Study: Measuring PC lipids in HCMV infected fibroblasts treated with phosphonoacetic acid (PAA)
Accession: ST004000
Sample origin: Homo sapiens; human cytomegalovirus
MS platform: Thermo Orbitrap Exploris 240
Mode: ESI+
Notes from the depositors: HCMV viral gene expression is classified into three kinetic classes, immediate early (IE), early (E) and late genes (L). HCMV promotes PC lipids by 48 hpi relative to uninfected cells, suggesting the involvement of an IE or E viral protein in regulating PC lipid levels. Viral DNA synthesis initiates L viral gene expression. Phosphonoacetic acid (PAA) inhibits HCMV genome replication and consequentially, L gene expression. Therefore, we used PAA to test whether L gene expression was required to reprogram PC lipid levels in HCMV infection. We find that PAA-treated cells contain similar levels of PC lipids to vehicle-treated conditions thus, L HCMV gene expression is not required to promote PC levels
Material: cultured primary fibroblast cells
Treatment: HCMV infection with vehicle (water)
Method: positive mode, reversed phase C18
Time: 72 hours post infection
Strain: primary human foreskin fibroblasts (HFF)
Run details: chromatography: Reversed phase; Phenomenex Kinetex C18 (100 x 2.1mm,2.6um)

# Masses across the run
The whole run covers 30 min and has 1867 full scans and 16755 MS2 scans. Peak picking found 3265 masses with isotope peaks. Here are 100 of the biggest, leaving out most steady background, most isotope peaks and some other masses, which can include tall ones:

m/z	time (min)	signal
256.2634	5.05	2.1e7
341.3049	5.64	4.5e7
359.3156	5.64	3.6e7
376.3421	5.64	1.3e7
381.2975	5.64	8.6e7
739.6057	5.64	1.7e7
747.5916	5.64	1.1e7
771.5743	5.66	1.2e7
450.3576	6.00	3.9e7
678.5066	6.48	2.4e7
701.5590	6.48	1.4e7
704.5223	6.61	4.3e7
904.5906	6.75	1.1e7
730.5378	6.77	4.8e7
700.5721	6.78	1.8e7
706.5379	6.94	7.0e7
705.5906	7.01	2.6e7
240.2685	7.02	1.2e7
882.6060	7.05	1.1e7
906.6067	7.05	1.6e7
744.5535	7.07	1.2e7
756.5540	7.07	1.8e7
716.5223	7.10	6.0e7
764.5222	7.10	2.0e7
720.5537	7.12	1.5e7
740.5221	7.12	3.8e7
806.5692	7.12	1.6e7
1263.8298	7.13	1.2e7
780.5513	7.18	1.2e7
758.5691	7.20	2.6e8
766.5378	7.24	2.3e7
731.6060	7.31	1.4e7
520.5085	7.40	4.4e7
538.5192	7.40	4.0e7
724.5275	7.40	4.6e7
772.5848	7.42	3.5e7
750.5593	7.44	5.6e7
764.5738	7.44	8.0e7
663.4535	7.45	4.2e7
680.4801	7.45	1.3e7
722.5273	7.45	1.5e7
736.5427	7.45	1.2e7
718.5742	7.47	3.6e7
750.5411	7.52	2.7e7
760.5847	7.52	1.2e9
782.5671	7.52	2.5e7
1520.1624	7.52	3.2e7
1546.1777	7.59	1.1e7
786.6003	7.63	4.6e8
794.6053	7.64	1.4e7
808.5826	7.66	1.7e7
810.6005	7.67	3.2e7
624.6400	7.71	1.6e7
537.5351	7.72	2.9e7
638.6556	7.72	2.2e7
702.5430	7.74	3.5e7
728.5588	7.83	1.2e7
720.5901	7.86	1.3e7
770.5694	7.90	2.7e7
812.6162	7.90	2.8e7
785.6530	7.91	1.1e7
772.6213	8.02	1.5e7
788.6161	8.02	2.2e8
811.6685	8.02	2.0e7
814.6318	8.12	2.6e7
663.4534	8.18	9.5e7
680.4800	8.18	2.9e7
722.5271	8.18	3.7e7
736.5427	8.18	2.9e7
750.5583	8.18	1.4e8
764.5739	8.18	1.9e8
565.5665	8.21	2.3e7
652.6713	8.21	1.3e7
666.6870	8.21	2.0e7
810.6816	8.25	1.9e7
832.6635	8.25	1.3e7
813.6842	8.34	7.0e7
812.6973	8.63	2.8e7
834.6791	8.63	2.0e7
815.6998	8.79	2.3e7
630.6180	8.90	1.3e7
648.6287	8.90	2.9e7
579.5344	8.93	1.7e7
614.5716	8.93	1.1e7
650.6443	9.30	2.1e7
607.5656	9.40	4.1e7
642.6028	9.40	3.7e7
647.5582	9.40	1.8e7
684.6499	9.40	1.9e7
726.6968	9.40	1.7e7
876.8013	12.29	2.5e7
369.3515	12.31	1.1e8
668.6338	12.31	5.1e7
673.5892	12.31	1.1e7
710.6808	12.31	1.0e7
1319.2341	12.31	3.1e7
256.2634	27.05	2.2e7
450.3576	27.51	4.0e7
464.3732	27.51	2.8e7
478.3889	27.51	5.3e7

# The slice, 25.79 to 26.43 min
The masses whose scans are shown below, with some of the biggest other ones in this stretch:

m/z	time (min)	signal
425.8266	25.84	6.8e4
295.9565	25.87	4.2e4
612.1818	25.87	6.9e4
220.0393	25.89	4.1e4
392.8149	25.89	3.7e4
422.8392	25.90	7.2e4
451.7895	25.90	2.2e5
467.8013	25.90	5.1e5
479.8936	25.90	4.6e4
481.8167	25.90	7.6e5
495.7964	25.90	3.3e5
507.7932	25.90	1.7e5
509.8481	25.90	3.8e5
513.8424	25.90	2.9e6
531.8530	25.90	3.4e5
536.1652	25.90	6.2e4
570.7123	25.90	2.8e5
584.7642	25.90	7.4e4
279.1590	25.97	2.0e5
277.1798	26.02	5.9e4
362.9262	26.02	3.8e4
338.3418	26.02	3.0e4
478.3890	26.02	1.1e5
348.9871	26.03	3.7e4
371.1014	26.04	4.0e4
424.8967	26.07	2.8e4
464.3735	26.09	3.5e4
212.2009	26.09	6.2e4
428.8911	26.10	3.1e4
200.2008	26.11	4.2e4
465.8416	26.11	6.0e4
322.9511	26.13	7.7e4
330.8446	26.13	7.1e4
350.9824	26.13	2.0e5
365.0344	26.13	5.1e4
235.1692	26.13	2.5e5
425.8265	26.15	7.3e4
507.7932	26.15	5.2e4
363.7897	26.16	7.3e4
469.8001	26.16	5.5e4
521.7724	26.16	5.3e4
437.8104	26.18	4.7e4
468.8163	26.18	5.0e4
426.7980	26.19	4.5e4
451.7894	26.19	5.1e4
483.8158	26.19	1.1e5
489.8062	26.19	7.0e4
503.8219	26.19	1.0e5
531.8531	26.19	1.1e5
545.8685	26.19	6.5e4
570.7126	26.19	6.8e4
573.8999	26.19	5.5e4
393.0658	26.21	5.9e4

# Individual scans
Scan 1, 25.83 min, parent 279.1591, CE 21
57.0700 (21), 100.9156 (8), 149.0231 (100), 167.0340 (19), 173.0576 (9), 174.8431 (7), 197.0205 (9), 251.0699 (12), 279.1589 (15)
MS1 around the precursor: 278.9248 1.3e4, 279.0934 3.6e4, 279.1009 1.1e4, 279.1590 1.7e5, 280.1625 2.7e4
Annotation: Tentatively MEHP, CCCCC(CC)COC(=O)c1ccccc1C(=O)O (C16H22O4, [M+H]+).
Ranked candidates for C16H22O4 [M+H]+: MEHP, CCCCC(CC)COC(=O)c1ccccc1C(=O)O: 0.64; Octyl hydrogen phthalate, CCCCCCCCOC(=O)c1ccccc1C(=O)O: 0.04; something else: 0.32
Fragment ions: 57.0700: C4H9+; 149.0231: C8H5O3+; 167.0340: C8H7O4+; 279.1589: C16H23O4+ precursor

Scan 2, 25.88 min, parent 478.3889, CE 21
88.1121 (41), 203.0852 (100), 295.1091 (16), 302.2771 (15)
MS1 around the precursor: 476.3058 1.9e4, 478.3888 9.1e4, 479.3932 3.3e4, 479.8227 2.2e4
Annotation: Ion formula probably C29H52NO4+.

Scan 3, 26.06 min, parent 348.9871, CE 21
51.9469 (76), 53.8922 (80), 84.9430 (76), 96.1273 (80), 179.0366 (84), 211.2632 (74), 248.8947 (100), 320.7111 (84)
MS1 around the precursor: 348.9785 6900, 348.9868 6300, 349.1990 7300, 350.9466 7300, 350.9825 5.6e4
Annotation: Likely inorganic or metal-containing ion. The spectrum may be mixed.

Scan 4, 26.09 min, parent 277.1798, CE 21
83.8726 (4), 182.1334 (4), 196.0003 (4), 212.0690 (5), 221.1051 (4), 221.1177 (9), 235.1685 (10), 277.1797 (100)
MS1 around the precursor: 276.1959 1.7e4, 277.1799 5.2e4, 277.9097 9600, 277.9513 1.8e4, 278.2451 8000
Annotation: Ion formula probably C17H25O3+.

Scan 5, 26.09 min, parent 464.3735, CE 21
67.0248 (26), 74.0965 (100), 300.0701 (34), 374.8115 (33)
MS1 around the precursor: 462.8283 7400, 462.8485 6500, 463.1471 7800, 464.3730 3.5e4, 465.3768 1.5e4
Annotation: Ion formula probably C28H50NO4+.
Fragment ions: 74.0965: C4H12N+

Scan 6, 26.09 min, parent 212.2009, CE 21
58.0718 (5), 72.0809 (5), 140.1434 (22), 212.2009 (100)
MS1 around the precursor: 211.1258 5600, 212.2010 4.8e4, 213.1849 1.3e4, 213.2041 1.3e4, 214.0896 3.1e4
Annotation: Ion C13H26NO+, likely [M+H]+ of C13H25NO; structure open.
Fragment ions: 72.0809: C4H10N+; 140.1434: C9H18N+ (C4H8O lost); 212.2009: C13H26NO+ precursor

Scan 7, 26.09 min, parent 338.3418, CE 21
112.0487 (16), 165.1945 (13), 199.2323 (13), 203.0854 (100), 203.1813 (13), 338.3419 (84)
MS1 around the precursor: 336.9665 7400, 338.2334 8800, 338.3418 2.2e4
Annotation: Ion formula probably C22H44NO+. A better scan would help confirm this. Some main peaks are unassigned, so the spectrum may be mixed.

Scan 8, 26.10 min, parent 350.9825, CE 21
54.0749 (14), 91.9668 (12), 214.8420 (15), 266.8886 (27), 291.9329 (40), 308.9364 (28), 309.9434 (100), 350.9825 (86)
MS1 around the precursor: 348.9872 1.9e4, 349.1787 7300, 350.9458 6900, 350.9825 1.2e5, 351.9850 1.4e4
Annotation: Likely inorganic or metal-containing ion.

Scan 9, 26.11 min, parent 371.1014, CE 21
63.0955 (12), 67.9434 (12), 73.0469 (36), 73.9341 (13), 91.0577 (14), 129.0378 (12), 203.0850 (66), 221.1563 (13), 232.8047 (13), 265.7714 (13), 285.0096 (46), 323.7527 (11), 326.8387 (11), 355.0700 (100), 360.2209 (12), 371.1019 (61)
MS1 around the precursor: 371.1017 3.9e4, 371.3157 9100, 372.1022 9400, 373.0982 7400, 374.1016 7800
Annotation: Likely siloxane background ion.

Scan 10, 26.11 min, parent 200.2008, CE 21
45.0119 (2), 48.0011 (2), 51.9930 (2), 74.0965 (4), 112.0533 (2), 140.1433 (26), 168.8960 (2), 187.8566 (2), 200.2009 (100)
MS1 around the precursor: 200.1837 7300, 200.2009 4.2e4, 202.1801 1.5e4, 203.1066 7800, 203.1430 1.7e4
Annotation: Ion C12H26NO+, likely [M+H]+ of C12H25NO; structure open. A better scan would help confirm this.
Fragment ions: 74.0965: C4H12N+; 140.1433: C9H18N+ (C3H8O lost); 200.2009: C12H26NO+ precursor

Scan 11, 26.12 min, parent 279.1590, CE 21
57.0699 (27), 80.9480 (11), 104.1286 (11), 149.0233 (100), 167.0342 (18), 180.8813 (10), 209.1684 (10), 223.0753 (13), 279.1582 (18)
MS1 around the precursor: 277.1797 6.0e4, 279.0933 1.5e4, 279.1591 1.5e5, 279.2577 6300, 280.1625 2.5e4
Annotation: Tentatively MEHP, CCCCC(CC)COC(=O)c1ccccc1C(=O)O (C16H22O4, [M+H]+).
Ranked candidates for C16H22O4 [M+H]+: MEHP, CCCCC(CC)COC(=O)c1ccccc1C(=O)O: 0.64; Octyl hydrogen phthalate, CCCCCCCCOC(=O)c1ccccc1C(=O)O: 0.04; something else: 0.32
Fragment ions: 57.0699: C4H9+; 149.0233: C8H5O3+; 167.0342: C8H7O4+; 279.1582: C16H23O4+ precursor

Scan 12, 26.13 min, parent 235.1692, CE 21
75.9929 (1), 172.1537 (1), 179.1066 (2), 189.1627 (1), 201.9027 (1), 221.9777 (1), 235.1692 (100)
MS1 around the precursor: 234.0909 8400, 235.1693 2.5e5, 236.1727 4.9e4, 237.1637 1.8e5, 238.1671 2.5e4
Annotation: Composition C15H23O2+; not identified further.

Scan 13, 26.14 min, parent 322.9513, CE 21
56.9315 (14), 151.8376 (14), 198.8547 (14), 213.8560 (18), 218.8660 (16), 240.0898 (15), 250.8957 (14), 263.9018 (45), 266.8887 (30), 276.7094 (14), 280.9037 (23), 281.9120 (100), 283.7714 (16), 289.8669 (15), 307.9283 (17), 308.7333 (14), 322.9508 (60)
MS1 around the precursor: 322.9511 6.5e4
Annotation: Likely inorganic or metal-containing ion.

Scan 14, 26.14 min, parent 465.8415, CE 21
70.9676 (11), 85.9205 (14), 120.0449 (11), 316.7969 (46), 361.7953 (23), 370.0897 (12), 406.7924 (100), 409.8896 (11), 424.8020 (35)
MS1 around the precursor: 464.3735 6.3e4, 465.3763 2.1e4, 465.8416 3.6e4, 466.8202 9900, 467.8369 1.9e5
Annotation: Likely inorganic or metal-containing ion.

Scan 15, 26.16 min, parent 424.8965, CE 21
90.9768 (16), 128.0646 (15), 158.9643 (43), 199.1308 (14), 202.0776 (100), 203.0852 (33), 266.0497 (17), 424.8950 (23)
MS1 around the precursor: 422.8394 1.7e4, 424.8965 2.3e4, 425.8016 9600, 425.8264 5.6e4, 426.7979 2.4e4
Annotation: Likely inorganic or metal-containing ion. A better scan would help confirm this.

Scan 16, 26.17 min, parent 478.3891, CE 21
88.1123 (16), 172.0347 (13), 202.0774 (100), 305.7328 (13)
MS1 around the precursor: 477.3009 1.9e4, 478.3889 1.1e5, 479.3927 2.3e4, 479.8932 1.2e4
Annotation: Ion formula probably C29H52NO4+. A better scan would help confirm this.

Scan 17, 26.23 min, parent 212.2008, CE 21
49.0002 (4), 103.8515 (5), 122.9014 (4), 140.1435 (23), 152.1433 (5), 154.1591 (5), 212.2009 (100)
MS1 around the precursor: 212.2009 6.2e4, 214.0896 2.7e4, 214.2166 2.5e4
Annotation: Composition C13H26NO+; not identified further.
Fragment ions: 140.1435: C9H18N+ (C4H8O lost); 152.1433: C10H18N+ (C3H8O lost); 154.1591: C10H20N+ (C3H6O lost); 212.2009: C13H26NO+ precursor

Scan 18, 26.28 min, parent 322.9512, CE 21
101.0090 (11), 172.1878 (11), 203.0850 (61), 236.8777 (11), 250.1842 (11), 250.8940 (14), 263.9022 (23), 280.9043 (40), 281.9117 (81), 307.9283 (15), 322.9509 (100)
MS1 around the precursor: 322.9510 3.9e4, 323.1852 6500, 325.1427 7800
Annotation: Likely inorganic or metal-containing ion.

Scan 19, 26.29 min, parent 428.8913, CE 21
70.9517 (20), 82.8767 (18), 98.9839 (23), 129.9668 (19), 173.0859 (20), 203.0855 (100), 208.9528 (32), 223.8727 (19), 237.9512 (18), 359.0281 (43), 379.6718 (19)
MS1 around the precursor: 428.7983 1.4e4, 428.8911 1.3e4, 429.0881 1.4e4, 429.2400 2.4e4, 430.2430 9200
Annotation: Likely inorganic or metal-containing ion. The spectrum may be mixed.

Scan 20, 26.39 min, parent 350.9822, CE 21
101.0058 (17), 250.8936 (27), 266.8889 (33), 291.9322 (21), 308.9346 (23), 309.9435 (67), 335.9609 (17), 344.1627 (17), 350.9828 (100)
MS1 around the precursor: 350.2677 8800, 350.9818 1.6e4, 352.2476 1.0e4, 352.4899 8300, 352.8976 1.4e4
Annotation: Likely inorganic or metal-containing ion.

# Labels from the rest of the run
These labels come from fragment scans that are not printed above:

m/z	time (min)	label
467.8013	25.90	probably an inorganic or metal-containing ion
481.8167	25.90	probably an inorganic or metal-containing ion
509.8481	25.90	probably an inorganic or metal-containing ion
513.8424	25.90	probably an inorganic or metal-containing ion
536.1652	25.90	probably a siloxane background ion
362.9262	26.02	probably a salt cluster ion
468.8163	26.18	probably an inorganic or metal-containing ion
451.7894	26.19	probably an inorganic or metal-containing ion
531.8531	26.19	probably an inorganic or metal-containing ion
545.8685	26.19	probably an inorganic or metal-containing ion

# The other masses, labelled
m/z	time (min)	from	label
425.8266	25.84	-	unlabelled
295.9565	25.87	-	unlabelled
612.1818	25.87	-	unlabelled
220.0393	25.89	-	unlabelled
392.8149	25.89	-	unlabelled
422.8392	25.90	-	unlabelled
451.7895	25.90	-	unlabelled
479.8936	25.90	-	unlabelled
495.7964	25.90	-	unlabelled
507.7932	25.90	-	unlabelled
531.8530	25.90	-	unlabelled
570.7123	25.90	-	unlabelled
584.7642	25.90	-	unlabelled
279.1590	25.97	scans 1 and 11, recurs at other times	tentatively MEHP, C16H22O4 [M+H]+, usually a lab contaminant (perhaps background, or a peak's tail)
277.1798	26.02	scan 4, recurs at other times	tentatively C17H25O3+ (perhaps background, or a peak's tail)
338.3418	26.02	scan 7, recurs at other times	tentatively C22H44NO+ (the spectrum may be mixed) (perhaps background, or a peak's tail)
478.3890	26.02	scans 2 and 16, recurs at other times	tentatively C29H52NO4+ (perhaps background, or a peak's tail)
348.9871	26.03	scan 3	probably an inorganic or metal-containing ion
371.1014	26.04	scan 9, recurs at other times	probably a siloxane background ion (perhaps background, or a peak's tail)
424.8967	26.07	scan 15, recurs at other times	probably an inorganic or metal-containing ion (perhaps background, or a peak's tail)
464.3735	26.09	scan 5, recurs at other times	tentatively C28H50NO4+ (perhaps background, or a peak's tail)
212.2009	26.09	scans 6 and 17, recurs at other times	probably C13H25NO [M+H]+ (perhaps background, or a peak's tail)
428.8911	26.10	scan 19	probably an inorganic or metal-containing ion
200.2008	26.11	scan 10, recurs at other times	probably C12H25NO [M+H]+ (perhaps background, or a peak's tail)
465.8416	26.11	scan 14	probably an inorganic or metal-containing ion
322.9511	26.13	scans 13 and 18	probably an inorganic or metal-containing ion
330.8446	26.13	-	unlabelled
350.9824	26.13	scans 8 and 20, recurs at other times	probably an inorganic or metal-containing ion (perhaps background, or a peak's tail)
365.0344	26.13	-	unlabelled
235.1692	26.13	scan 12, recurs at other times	probably C15H23O2+ (perhaps background, or a peak's tail)
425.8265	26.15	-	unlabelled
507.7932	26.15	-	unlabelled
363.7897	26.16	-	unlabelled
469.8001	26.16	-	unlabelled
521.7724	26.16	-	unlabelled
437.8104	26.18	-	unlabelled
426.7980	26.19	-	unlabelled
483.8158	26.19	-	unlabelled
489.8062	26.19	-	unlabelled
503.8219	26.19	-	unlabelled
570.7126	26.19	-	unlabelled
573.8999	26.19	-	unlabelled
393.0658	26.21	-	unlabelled